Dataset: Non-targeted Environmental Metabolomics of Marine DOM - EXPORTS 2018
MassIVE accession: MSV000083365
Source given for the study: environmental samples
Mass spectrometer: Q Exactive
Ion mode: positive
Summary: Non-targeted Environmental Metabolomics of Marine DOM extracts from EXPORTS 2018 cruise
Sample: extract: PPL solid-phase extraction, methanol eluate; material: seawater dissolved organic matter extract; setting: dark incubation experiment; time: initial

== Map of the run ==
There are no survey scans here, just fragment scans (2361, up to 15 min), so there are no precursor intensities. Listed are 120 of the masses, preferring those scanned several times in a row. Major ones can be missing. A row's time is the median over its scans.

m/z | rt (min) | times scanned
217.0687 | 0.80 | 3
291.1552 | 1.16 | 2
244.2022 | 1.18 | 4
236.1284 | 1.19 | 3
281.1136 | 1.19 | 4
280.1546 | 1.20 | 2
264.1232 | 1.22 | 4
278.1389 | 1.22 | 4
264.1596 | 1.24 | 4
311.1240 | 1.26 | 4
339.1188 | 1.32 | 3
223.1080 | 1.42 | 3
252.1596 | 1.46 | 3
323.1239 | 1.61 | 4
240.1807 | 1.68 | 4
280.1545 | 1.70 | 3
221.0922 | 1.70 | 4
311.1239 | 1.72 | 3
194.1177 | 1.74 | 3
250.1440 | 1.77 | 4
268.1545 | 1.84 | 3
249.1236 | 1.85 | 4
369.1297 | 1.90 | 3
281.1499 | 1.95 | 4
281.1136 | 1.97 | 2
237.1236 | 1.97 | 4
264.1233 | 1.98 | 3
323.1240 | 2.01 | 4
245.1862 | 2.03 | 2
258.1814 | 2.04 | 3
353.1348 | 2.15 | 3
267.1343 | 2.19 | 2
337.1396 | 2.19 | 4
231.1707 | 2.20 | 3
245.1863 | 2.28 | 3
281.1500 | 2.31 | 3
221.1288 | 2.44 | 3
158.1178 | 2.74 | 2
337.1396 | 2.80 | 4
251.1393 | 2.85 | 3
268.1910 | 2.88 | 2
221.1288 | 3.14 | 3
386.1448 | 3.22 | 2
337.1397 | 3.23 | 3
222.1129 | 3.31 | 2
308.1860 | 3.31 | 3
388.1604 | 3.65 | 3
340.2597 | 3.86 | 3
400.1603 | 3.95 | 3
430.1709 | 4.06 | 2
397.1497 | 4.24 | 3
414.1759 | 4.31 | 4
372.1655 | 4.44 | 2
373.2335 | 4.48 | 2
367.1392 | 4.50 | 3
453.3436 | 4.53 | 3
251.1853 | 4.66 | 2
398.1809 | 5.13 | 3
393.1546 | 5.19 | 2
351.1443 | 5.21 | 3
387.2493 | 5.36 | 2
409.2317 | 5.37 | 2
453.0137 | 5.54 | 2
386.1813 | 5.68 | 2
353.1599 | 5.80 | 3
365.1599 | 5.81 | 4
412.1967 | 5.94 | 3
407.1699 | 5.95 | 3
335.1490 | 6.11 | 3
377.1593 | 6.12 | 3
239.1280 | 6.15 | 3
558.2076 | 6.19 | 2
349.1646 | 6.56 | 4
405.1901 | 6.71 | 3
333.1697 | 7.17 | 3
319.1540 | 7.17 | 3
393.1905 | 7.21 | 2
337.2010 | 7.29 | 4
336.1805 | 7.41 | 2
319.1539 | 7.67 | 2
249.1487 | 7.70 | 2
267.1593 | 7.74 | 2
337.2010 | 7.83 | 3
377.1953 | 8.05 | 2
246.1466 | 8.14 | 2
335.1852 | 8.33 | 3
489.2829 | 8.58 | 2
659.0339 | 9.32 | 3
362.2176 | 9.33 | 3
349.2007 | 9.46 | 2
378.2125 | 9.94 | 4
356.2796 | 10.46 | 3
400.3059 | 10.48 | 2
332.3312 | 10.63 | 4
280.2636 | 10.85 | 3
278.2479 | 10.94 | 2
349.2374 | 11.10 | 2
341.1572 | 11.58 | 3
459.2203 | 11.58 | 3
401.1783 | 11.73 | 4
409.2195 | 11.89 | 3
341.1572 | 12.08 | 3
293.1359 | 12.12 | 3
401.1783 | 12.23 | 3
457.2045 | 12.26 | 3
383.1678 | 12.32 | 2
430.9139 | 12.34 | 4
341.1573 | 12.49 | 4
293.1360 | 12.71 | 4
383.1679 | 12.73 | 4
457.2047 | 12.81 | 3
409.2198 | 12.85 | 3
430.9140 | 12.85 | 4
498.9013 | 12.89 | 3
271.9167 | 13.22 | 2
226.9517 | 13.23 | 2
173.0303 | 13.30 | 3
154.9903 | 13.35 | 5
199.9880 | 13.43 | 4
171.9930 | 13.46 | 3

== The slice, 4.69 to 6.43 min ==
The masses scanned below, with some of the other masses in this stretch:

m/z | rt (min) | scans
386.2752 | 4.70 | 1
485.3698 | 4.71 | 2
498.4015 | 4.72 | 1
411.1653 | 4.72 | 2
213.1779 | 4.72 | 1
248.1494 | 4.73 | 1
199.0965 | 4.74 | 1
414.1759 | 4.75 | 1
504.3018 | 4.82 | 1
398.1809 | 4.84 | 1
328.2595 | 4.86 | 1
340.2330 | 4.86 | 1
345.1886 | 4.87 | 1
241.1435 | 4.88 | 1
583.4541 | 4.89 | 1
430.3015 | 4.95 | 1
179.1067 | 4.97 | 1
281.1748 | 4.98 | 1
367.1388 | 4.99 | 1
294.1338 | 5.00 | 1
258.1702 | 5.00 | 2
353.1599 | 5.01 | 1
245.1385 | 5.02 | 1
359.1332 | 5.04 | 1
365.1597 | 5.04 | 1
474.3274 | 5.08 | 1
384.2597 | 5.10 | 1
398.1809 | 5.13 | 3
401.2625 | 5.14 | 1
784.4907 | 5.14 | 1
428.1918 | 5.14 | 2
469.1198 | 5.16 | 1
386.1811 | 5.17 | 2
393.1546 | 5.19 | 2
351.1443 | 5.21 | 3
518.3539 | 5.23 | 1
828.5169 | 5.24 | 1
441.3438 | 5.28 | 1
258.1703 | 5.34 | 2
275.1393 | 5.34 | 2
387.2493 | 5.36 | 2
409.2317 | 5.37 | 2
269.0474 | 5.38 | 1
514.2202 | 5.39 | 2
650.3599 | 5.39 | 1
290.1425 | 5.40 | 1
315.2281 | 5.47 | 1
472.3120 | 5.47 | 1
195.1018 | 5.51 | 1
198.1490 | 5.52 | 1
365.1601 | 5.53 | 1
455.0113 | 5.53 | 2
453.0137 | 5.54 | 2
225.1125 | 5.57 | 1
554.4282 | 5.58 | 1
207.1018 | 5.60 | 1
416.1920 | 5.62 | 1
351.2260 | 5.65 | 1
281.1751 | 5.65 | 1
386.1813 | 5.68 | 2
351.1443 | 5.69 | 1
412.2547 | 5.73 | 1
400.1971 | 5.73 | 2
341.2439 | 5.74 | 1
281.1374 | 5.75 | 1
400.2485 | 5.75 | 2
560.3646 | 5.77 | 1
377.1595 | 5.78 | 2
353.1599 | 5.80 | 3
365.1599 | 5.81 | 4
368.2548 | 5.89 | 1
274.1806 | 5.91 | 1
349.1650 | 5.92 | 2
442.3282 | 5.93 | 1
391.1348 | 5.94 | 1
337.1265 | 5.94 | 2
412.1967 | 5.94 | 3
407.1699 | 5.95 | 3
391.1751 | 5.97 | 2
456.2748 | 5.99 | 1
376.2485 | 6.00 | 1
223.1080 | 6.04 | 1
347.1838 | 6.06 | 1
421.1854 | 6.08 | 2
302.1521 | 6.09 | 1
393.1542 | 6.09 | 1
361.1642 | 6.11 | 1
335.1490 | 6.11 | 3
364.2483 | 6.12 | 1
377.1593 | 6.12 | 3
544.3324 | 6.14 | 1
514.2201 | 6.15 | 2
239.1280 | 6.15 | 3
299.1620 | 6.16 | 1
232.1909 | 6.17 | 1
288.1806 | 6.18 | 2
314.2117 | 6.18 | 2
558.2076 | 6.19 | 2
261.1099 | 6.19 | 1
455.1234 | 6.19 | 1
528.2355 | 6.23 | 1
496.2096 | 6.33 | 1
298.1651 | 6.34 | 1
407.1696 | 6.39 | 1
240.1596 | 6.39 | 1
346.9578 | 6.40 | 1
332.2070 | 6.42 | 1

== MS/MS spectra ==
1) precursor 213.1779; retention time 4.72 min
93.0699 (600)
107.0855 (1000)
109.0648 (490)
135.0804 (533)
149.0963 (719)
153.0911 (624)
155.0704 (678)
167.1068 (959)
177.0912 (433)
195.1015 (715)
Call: Formula: undetermined. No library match.

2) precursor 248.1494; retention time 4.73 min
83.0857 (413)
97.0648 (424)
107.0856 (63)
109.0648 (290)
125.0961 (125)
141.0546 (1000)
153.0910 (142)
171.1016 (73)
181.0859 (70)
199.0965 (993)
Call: Ion C11H22NO5+, likely [M+NH4]+ of C11H18O5; structure open.
Peak formulas, by exact mass:
- 83.0857 C6H11+
- 97.0648 C6H9O+
- 107.0856 C8H11+
- 109.0648 C7H9O+
- 125.0961 C8H13O+
- 153.0910 C9H13O2+
- 171.1016 C9H15O3+
- 181.0859 C10H13O3+
- 199.0965 C10H15O4+

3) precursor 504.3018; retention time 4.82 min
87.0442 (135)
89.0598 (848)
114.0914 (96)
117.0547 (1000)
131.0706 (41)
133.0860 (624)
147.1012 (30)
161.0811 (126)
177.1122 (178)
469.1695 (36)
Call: The ion is C21H46NO12+. Class: Carboxylic acids and derivatives.
Peak formulas, by exact mass:
- 87.0442 C4H7O2+
- 89.0598 C4H9O2+
- 117.0547 C5H9O3+
- 131.0706 C6H11O3+
- 133.0860 C6H13O3+
- 161.0811 C7H13O4+
- 177.1122 C8H17O4+

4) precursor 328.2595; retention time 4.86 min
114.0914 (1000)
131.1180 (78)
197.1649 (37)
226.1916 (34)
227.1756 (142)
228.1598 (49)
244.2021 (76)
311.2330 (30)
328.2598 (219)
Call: Ion C17H34N3O3+, likely [M+H]+ of C17H33N3O3; structure open. Class: Fatty Acyls.
Candidates for C17H33N3O3 [M+H]+, with the chance of each:
- CCCCC(=O)NCCCCCC(=O)NCCCCCC(N)=O (in silico): 0.15
- something else: 0.85
Peak formulas, by exact mass:
- 114.0914 C6H12NO+
- 131.1180 C6H15N2O+
- 227.1756 C12H23N2O2+
- 228.1598 C12H22NO3+
- 244.2021 C12H26N3O2+
- 328.2598 C17H34N3O3+ (precursor)

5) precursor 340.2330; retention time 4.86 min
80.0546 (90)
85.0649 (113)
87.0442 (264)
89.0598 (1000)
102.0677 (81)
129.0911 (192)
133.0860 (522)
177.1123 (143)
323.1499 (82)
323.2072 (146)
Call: [M+NH4]+ of C15H30O7; a weak lead is C=CCOCCOCCOCCOCCOCCOCCO or something close to it.
Candidates for C15H30O7 [M+NH4]+, with the chance of each:
- C=CCOCCOCCOCCOCCOCCOCCO: 0.43
- C=C(C)OCCOCCOCCOCCOCCOCCO: 0.04
- something else: 0.53
Peak formulas, by exact mass:
- 85.0649 C5H9O+
- 87.0442 C4H7O2+
- 89.0598 C4H9O2+
- 129.0911 C7H13O2+
- 133.0860 C6H13O3+
- 177.1123 C8H17O4+
- 323.2072 C15H31O7+

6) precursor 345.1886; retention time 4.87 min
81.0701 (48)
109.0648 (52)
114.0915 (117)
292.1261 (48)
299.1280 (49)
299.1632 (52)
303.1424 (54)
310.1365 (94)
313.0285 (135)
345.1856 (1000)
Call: Elutes with scan 5, and the two masses fit one molecule, C15H30O7, as [M+NH4]+ there and [M+Na]+ here. Going by this scan only: Neutral losses: C3H6 to 303.1424. Low-mass fragments fit 114.0915 C6H12NO+, 109.0648 C7H9O+, 81.0701 C6H9+. Formula: undetermined. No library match.

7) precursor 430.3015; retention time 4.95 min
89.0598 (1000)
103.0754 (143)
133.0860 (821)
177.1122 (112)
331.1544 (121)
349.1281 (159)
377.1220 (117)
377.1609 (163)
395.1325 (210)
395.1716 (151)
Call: Ion C19H44NO9+, likely [M+NH4]+ of C19H40O9; structure open. Class: Organooxygen compounds.
Peak formulas, by exact mass:
- 89.0598 C4H9O2+
- 103.0754 C5H11O2+
- 133.0860 C6H13O3+
- 177.1122 C8H17O4+

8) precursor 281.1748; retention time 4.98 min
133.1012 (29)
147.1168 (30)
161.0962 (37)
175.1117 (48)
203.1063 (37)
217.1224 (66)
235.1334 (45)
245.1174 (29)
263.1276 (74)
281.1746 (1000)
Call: The ion is C16H25O4+.
Peak formulas, by exact mass:
- 133.1012 C10H13+
- 147.1168 C11H15+
- 161.0962 C11H13O+
- 175.1117 C12H15O+
- 203.1063 C13H15O2+
- 217.1224 C14H17O2+
- 235.1334 C14H19O3+
- 281.1746 C16H25O4+ (precursor)

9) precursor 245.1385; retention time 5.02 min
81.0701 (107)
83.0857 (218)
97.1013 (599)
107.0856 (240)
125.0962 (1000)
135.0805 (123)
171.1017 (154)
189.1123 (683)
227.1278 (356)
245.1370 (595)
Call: The ion is C12H21O5+.
Peak formulas, by exact mass:
- 81.0701 C6H9+
- 83.0857 C6H11+
- 97.1013 C7H13+
- 107.0856 C8H11+
- 125.0962 C8H13O+
- 135.0805 C9H11O+
- 171.1017 C9H15O3+
- 189.1123 C9H17O4+
- 227.1278 C12H19O4+
- 245.1370 C12H21O5+ (precursor)

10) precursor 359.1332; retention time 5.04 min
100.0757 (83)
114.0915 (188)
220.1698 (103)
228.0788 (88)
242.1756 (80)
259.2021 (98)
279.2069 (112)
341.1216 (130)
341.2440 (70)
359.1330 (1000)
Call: Low-mass fragments fit 114.0915 C6H12NO+, 100.0757 C5H10NO+. Formula candidates: C16H28BrN2O2+ 0.12. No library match.

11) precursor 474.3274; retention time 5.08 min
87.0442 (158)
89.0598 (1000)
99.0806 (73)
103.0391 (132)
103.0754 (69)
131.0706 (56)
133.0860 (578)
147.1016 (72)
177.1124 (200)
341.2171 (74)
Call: Ion C21H48NO10+, likely [M+NH4]+ of C21H44O10; structure open. Class: Organooxygen compounds.
Candidates for C21H44O10 [M+NH4]+, with the chance of each:
- CCOCCOCCOCCOCCOCCOCCOCCOCCOCCOC: 0.12
- something else: 0.88
Peak formulas, by exact mass:
- 87.0442 C4H7O2+
- 89.0598 C4H9O2+
- 99.0806 C6H11O+
- 103.0391 C4H7O3+
- 103.0754 C5H11O2+
- 131.0706 C6H11O3+
- 133.0860 C6H13O3+
- 147.1016 C7H15O3+
- 177.1124 C8H17O4+
- 341.2171 C15H33O8+

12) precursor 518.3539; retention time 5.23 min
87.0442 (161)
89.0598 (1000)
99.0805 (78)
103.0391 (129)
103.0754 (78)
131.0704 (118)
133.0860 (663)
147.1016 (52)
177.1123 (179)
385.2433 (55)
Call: Ion C23H52NO11+, likely [M+NH4]+ of C23H48O11; structure open. Class: Organooxygen compounds.
Peak formulas, by exact mass:
- 87.0442 C4H7O2+
- 89.0598 C4H9O2+
- 99.0805 C6H11O+
- 103.0391 C4H7O3+
- 103.0754 C5H11O2+
- 131.0704 C6H11O3+
- 133.0860 C6H13O3+
- 147.1016 C7H15O3+
- 177.1123 C8H17O4+
- 385.2433 C17H37O9+

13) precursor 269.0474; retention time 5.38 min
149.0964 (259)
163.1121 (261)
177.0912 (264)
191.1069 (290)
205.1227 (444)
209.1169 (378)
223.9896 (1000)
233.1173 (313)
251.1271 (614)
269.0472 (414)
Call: Neutral losses: C2H7N to 223.9896. Low-mass fragments fit 149.0964 C10H13O+. Formula: undetermined. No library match.

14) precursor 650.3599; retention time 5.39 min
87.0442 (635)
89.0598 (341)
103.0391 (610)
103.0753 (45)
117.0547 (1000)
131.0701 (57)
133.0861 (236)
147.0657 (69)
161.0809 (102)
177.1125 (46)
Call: Ion C27H56NO16+, likely [M+NH4]+ of C27H52O16; structure open. Class: Carboxylic acids and derivatives.
Peak formulas, by exact mass:
- 87.0442 C4H7O2+
- 89.0598 C4H9O2+
- 103.0391 C4H7O3+
- 103.0753 C5H11O2+
- 117.0547 C5H9O3+
- 131.0701 C6H11O3+
- 133.0861 C6H13O3+
- 147.0657 C6H11O4+
- 161.0809 C7H13O4+
- 177.1125 C8H17O4+

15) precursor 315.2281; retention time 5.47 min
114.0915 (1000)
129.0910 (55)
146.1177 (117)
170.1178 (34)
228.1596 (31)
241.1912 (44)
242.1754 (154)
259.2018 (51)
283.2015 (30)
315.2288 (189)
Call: Ion C16H31N2O4+, likely [M+H]+ of C16H30N2O4; structure open. Class: Fatty Acyls.
Candidates for C16H30N2O4 [M+H]+, with the chance of each:
- CCC(=O)NCCCCCC(=O)NCCCCCC(=O)OC (in silico): 0.13
- something else: 0.87
Peak formulas, by exact mass:
- 114.0915 C6H12NO+
- 129.0910 C7H13O2+
- 146.1177 C7H16NO2+
- 241.1912 C13H25N2O2+
- 242.1754 C13H24NO3+
- 259.2018 C13H27N2O3+
- 315.2288 C16H31N2O4+ (precursor)

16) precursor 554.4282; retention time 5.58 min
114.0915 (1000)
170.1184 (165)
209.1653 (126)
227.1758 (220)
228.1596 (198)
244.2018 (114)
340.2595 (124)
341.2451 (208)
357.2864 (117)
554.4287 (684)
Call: Ion C29H56N5O5+, likely [M+H]+ of C29H55N5O5; structure open.
Peak formulas, by exact mass:
- 114.0915 C6H12NO+
- 170.1184 C9H16NO2+
- 209.1653 C12H21N2O+
- 227.1758 C12H23N2O2+
- 228.1596 C12H22NO3+
- 244.2018 C12H26N3O2+
- 340.2595 C18H34N3O3+
- 357.2864 C18H37N4O3+
- 554.4287 C29H56N5O5+ (precursor)

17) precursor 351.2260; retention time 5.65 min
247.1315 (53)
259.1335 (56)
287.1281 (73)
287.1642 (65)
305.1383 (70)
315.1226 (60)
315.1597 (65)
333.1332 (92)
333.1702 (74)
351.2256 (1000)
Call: The ion is C17H32N2NaO4+. Another ion of the same compound would help confirm this.

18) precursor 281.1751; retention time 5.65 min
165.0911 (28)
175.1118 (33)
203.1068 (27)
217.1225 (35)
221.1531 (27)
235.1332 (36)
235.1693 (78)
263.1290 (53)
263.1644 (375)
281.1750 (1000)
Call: Ion C16H25O4+, likely [M+H]+ of C16H24O4; structure open.
Peak formulas, by exact mass:
- 165.0911 C10H13O2+
- 175.1118 C12H15O+
- 203.1068 C13H15O2+
- 217.1225 C14H17O2+
- 221.1531 C14H21O2+
- 235.1332 C14H19O3+
- 235.1693 C15H23O2+
- 263.1644 C16H23O3+
- 281.1750 C16H25O4+ (precursor)

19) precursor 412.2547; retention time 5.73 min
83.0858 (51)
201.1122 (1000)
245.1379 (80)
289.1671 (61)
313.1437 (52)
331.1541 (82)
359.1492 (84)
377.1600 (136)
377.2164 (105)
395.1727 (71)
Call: Ion C18H38NO9+, likely [M+NH4]+ of C18H34O9; structure open.
Candidates for C18H34O9 [M+NH4]+, with the chance of each:
- O=C(O)CCCCCCC(=O)OCCOCCOCCOCCOCCO (in silico): 0.13
- something else: 0.87
Peak formulas, by exact mass:
- 83.0858 C6H11+
- 201.1122 C10H17O4+
- 377.2164 C18H33O8+

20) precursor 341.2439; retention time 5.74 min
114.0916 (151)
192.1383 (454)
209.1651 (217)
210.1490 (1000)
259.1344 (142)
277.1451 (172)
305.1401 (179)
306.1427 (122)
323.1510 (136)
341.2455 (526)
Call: Low-mass fragments fit 114.0916 C6H12NO+. Formula candidates: C18H33N2O4+ 0.13. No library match.

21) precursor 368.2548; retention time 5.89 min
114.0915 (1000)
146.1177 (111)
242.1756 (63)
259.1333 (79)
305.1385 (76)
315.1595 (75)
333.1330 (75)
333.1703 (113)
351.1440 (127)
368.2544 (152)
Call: Low-mass fragments fit 146.1177 C7H16NO2+, 114.0915 C6H12NO+. Formula candidates: C19H34N3O4+ 0.12. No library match.

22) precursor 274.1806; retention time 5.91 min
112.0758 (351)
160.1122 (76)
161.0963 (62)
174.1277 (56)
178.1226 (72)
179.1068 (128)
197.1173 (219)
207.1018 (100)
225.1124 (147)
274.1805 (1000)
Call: The ion is C17H24NO2+.
Peak formulas, by exact mass:
- 112.0758 C6H10NO+
- 160.1122 C11H14N+
- 161.0963 C11H13O+
- 174.1277 C12H16N+
- 178.1226 C11H16NO+
- 179.1068 C11H15O2+
- 274.1805 C17H24NO2+ (precursor)

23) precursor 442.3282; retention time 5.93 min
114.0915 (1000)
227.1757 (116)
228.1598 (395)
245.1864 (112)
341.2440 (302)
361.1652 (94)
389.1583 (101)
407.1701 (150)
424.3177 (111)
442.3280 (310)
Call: Ion C23H44N3O5+, likely [M+H]+ of C23H43N3O5; structure open. Class: Fatty Acyls.
Peak formulas, by exact mass:
- 114.0915 C6H12NO+
- 227.1757 C12H23N2O2+
- 228.1598 C12H22NO3+
- 245.1864 C12H25N2O3+
- 341.2440 C18H33N2O4+
- 424.3177 C23H42N3O4+
- 442.3280 C23H44N3O5+ (precursor)

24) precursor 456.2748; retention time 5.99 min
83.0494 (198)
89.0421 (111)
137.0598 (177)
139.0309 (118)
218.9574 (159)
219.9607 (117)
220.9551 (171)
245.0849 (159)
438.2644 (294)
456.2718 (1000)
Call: Neutral losses: H2O to 438.2644. Low-mass fragments fit 137.0598 C8H9O2+, 83.0494 C5H7O+. Formula: undetermined. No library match.

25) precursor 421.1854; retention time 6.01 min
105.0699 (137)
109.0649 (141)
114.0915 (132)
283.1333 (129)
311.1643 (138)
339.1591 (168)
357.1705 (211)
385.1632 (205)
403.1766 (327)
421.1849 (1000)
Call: Ion C22H29O8+, likely [M+H]+ of C22H28O8; structure open.
Candidates for C22H28O8 [M+H]+, with the chance of each:
- CC1CC12C(=O)C1=C(C(=O)C2O)C2(C)CCCC(C)(CC(=O)O)C2C(O)C1OC=O: 0.10
- something else: 0.90
Peak formulas, by exact mass:
- 105.0699 C8H9+
- 109.0649 C7H9O+
- 283.1333 C18H19O3+
- 311.1643 C20H23O3+
- 339.1591 C21H23O4+
- 357.1705 C21H25O5+
- 421.1849 C22H29O8+ (precursor)

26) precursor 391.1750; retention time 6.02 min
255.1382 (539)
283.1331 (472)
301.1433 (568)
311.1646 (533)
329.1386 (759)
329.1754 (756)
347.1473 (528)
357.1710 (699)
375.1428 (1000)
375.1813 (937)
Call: The ion is C21H27O7+.
Peak formulas, by exact mass:
- 255.1382 C17H19O2+
- 283.1331 C18H19O3+
- 301.1433 C18H21O4+
- 311.1646 C20H23O3+
- 329.1386 C19H21O5+
- 329.1754 C20H25O4+

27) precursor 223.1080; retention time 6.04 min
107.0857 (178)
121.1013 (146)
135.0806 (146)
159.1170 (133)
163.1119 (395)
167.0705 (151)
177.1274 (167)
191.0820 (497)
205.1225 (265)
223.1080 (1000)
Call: Neutral losses: CH4O to 191.0820. Low-mass fragments fit 167.0705 C9H11O3+, 159.1170 C12H15+, 135.0806 C9H11O+, 121.1013 C9H13+, 107.0857 C8H11+. Formula: undetermined. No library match.

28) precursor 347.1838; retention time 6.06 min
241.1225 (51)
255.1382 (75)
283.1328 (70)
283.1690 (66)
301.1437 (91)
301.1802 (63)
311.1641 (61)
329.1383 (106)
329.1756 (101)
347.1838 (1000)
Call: The ion is C20H27O5+.
Peak formulas, by exact mass:
- 241.1225 C16H17O2+
- 255.1382 C17H19O2+
- 283.1328 C18H19O3+
- 283.1690 C19H23O2+
- 301.1437 C18H21O4+
- 301.1802 C19H25O3+
- 311.1641 C20H23O3+
- 329.1756 C20H25O4+
- 347.1838 C20H27O5+ (precursor)

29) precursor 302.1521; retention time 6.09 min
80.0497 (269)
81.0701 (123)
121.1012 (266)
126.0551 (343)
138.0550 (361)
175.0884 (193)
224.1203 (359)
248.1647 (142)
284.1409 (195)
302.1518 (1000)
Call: Neutral losses: H2O to 284.1409. Formula candidates: C14H25NO4P+ 0.63. The first would be C14H24NO4P as [M+H]+. Under C14H25NO4P+: assigned ions: 284.1409 C14H23NO3P+, 121.1012 C9H13+, 81.0701 C6H9+, 80.0497 C5H6N+. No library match.

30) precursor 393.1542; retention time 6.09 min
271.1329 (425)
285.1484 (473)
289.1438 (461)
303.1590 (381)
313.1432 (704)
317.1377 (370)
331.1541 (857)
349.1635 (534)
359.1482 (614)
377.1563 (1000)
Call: Ion C20H25O8+, likely [M+H]+ of C20H24O8; structure open.
Peak formulas, by exact mass:
- 271.1329 C17H19O3+
- 285.1484 C18H21O3+
- 289.1438 C17H21O4+
- 303.1590 C18H23O4+
- 313.1432 C19H21O4+
- 317.1377 C18H21O5+
- 331.1541 C19H23O5+

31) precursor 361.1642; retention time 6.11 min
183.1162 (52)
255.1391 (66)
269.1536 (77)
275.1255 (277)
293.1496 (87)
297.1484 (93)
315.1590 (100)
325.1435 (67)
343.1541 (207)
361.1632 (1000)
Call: The ion is C20H25O6+. This scan alone may not settle the call.
Peak formulas, by exact mass:
- 183.1162 C14H15+
- 255.1391 C17H19O2+
- 269.1536 C18H21O2+
- 297.1484 C19H21O3+
- 315.1590 C19H23O4+
- 325.1435 C20H21O4+
- 343.1541 C20H23O5+
- 361.1632 C20H25O6+ (precursor)

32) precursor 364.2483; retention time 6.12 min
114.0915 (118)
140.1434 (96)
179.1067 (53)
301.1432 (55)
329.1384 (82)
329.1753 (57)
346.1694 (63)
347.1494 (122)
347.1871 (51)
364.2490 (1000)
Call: Tentative composition C21H34NO4+. This scan alone may not settle the call.
Peak formulas, by exact mass:
- 114.0915 C6H12NO+
- 140.1434 C9H18N+
- 179.1067 C11H15O2+
- 364.2490 C21H34NO4+ (precursor)

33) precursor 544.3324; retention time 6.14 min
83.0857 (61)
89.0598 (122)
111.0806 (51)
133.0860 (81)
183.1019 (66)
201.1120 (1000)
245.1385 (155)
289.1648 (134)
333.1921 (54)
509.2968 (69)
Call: [M+NH4]+ of C24H46O12; best candidate, uncertain: O=C(CCCCCCC(=O)OCCOCCOCCOCCO)OCCOCCOCCOCCO. Class: Fatty Acyls.
Candidates for C24H46O12 [M+NH4]+, with the chance of each:
- O=C(CCCCCCC(=O)OCCOCCOCCOCCO)OCCOCCOCCOCCO: 0.60
- something else: 0.40
Peak formulas, by exact mass:
- 83.0857 C6H11+
- 89.0598 C4H9O2+
- 111.0806 C7H11O+
- 133.0860 C6H13O3+
- 183.1019 C10H15O3+
- 201.1120 C10H17O4+
- 245.1385 C12H21O5+
- 289.1648 C14H25O6+
- 509.2968 C24H45O11+

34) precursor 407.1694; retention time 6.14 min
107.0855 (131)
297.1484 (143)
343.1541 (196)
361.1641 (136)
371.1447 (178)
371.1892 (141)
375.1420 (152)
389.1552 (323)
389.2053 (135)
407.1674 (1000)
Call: Neutral losses: CH2O2 to 361.1641, CH2O2 + H2O to 343.1541. Low-mass fragments fit 107.0855 C8H11+. Formula: undetermined. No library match.

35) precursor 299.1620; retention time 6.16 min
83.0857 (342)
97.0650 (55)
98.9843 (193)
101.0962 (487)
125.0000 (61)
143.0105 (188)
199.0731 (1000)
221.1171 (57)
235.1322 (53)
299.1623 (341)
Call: [M+H]+ of C12H27O6P; best candidate, uncertain: Bis(2-butoxyethyl) hydrogen phosphate, CCCCOCCOP(=O)(O)OCCOCCCC. Class: Organic phosphoric acids and derivatives.
Candidates for C12H27O6P [M+H]+, with the chance of each:
- Bis(2-butoxyethyl) hydrogen phosphate, CCCCOCCOP(=O)(O)OCCOCCCC: 0.60
- something else: 0.40
Peak formulas, by exact mass:
- 83.0857 C6H11+
- 97.0650 C6H9O+
- 98.9843 H4O4P+
- 101.0962 C6H13O+
- 125.0000 C2H6O4P+
- 143.0105 C2H8O5P+
- 199.0731 C6H16O5P+
- 299.1623 C12H28O6P+ (precursor)

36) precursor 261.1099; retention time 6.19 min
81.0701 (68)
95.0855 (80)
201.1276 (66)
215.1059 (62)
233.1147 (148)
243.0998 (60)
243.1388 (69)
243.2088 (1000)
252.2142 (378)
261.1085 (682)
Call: The ion is C13H18NaO4+. Another ion of the same compound would help confirm this.

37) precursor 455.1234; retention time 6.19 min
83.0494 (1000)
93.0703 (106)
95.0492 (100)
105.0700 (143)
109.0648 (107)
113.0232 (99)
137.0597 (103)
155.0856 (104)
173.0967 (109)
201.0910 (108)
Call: Low-mass fragments fit 155.0856 C12H11+, 137.0597 C8H9O2+, 113.0232 C5H5O3+, 109.0648 C7H9O+, 105.0700 C8H9+, 95.0492 C6H7O+, 93.0703 C7H9+, 83.0494 C5H7O+. Formula candidates: C26H19N2O6+ 0.42. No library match.

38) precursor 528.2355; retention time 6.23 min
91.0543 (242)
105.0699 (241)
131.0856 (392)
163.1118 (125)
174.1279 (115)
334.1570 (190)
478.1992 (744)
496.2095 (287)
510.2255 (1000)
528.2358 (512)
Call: Tentative composition C28H30N7O4+.
Peak formulas, by exact mass:
- 91.0543 C7H7+
- 105.0699 C8H9+
- 131.0856 C10H11+
- 163.1118 C11H15O+
- 174.1279 C12H16N+
- 334.1570 C22H22O3+•
- 478.1992 C27H24N7O2+
- 496.2095 C27H26N7O3+
- 510.2255 C28H28N7O3+
- 528.2358 C28H30N7O4+ (precursor)

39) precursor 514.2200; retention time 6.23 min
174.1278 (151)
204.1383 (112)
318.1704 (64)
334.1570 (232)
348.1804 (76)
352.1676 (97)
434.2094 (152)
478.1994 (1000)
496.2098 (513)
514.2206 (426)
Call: Neutral losses: H2O to 496.2098, 2 H2O to 478.1994, C6H12O6 to 334.1570. Formula candidates: C24H37NO9P+ 0.65; C29H33NNaO6+ 0.22; C26H37KNO7+ 0.08. The first would be C24H36NO9P as [M+H]+. Under C24H37NO9P+: assigned ions: 496.2098 C24H35NO8P+, 478.1994 C24H33NO7P+, 434.2094 C23H33NO5P+, 352.1676 C18H27NO4P+, 348.1804 C19H26NO5+, 334.1570 C18H25NO3P+, 318.1704 C18H24NO4+, 204.1383 C13H18NO+, 174.1278 C12H16N+. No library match.

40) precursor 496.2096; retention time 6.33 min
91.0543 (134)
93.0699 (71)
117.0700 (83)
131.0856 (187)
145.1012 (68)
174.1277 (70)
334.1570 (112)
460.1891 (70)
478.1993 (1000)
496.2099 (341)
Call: Neutral losses: H2O to 478.1993, C6H10O5 to 334.1570. Formula candidates: C24H35NO8P+ 0.72; C29H31NNaO5+ 0.22. The first would be C24H34NO8P as [M+H]+. Under C24H35NO8P+: assigned ions: 478.1993 C24H33NO7P+, 460.1891 C24H31NO6P+, 334.1570 C18H25NO3P+, 174.1277 C12H16N+, 145.1012 C11H13+, 131.0856 C10H11+, 117.0700 C9H9+, 93.0699 C7H9+, 91.0543 C7H7+. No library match.

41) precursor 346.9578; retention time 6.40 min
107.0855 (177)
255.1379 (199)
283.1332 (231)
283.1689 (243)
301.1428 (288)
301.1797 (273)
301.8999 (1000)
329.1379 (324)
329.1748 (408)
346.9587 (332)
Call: Neutral losses: C2H7N to 301.8999. Low-mass fragments fit 107.0855 C8H11+. Formula: undetermined. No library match.

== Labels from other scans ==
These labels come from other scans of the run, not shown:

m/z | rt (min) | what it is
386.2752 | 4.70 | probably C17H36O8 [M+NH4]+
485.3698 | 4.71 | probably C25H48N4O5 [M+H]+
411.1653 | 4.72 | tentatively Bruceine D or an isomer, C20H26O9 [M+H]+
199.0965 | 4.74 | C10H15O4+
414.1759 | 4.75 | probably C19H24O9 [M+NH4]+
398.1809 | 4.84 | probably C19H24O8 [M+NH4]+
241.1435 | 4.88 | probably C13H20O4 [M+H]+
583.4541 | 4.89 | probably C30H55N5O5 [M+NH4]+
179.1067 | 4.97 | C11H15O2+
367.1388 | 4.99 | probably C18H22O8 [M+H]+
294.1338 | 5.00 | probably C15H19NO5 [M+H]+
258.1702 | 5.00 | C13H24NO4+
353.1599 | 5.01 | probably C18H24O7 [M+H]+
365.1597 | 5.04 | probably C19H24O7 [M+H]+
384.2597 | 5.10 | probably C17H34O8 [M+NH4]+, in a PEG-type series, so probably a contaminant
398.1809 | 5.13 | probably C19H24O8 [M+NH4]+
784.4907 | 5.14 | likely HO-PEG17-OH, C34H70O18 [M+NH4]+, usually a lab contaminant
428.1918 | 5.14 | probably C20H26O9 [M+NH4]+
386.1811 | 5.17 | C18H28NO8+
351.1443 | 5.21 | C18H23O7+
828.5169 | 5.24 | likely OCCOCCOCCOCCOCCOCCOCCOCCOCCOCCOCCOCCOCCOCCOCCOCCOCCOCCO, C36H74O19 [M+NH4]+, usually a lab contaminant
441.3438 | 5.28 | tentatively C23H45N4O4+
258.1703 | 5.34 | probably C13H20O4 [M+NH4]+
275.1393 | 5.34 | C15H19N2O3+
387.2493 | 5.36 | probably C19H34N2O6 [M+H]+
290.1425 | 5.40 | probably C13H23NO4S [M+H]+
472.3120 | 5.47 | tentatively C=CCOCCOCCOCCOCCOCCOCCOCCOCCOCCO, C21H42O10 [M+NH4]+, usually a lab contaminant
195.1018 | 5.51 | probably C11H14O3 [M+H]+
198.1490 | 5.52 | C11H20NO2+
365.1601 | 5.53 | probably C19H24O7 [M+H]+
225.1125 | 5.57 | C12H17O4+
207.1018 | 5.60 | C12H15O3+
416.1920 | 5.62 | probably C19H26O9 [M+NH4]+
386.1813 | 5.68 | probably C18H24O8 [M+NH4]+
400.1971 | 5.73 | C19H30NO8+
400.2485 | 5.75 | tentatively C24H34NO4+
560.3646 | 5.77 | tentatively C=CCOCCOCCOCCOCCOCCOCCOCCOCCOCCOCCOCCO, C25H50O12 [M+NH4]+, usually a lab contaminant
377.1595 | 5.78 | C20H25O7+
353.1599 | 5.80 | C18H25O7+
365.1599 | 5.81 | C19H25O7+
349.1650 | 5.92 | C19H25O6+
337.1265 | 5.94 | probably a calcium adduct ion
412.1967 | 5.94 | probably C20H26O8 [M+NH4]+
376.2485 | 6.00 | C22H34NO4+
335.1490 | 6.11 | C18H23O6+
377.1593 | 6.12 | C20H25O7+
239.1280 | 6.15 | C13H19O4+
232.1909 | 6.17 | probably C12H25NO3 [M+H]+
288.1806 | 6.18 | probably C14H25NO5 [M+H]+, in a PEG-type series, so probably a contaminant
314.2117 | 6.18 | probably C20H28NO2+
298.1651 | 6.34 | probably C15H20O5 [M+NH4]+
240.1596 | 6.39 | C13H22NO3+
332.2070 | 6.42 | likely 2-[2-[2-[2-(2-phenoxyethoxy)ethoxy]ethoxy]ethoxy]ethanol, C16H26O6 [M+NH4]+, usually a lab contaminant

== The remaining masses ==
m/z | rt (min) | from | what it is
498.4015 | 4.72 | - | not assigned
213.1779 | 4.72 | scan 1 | not assigned
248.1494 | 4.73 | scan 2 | probably C11H18O5 [M+NH4]+
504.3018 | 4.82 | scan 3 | C21H46NO12+, in a PEG-type series, so probably a contaminant
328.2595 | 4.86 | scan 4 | probably C17H33N3O3 [M+H]+
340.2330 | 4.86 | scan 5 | tentatively C=CCOCCOCCOCCOCCOCCOCCO or an isomer, C15H30O7 [M+NH4]+, usually a lab contaminant
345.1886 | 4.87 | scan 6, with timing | probably [M+Na]+ of the molecule that gives 340.2330 (tentatively C=CCOCCOCCOCCOCCOCCOCCO or an isomer), usually a lab contaminant
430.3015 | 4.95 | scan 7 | probably C19H40O9 [M+NH4]+
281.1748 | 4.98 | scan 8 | C16H25O4+
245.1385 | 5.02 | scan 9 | C12H21O5+
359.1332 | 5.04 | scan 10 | not assigned
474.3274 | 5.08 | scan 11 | probably C21H44O10 [M+NH4]+
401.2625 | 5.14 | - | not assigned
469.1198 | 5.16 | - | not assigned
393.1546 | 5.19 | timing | probably [M+H-H2O]+ of the molecule that gives 428.1918 (C20H26O9)
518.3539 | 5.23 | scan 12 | probably C23H48O11 [M+NH4]+
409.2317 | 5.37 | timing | probably [M+Na]+ of the molecule that gives 387.2493 (C19H34N2O6)
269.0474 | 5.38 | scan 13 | not assigned
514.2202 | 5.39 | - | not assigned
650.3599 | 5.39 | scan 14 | probably C27H52O16 [M+NH4]+
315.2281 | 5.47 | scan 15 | probably C16H30N2O4 [M+H]+
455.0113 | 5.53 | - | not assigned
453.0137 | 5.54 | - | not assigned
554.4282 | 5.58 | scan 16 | probably C29H55N5O5 [M+H]+
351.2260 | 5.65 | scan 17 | probably C17H32N2NaO4+
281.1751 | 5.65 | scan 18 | probably C16H24O4 [M+H]+
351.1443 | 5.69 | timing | probably [M+H-H2O]+ of the molecule that gives 386.1813 (C18H24O8)
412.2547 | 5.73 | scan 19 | probably C18H34O9 [M+NH4]+
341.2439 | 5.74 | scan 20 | not assigned
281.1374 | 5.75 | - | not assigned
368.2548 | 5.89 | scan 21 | not assigned
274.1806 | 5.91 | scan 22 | C17H24NO2+
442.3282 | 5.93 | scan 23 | probably C23H43N3O5 [M+H]+
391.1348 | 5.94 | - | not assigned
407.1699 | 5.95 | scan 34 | not assigned
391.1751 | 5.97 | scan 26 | C21H27O7+
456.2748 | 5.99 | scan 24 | not assigned
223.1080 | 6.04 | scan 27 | not assigned
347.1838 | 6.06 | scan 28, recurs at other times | C20H27O5+ (perhaps background, or a peak's tail)
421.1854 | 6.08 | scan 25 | probably C22H28O8 [M+H]+
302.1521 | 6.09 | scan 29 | not assigned
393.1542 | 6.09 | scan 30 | probably C20H24O8 [M+H]+
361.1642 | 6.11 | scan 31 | probably C20H25O6+
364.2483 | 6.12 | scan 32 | tentatively C21H34NO4+
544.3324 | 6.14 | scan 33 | tentatively O=C(CCCCCCC(=O)OCCOCCOCCOCCO)OCCOCCOCCOCCO, C24H46O12 [M+NH4]+, usually a lab contaminant
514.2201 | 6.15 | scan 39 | not assigned
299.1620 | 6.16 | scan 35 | tentatively Bis(2-butoxyethyl) hydrogen phosphate, C12H27O6P [M+H]+, usually a lab contaminant
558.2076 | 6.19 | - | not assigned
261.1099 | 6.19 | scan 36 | probably C13H18NaO4+
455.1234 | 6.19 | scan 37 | not assigned
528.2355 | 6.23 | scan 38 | tentatively C28H30N7O4+
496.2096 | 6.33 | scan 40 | not assigned
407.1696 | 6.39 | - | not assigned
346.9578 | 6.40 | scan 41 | not assigned

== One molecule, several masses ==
- At 4.86 min, 2 masses probably come from one molecule, tentatively C=CCOCCOCCOCCOCCOCCOCCO or an isomer (C15H30O7), usually a lab contaminant: 340.2330 [M+NH4]+ and 345.1886 [M+Na]+.
- At 5.14 min, 2 masses probably come from one molecule, C20H26O9: 428.1918 [M+NH4]+ and 393.1546 [M+H-H2O]+.
- At 5.36 min, 2 masses probably come from one molecule, C19H34N2O6: 387.2493 [M+H]+ and 409.2317 [M+Na]+.
- At 5.68 min, 2 masses probably come from one molecule, C18H24O8: 386.1813 [M+NH4]+ and 351.1443 [M+H-H2O]+.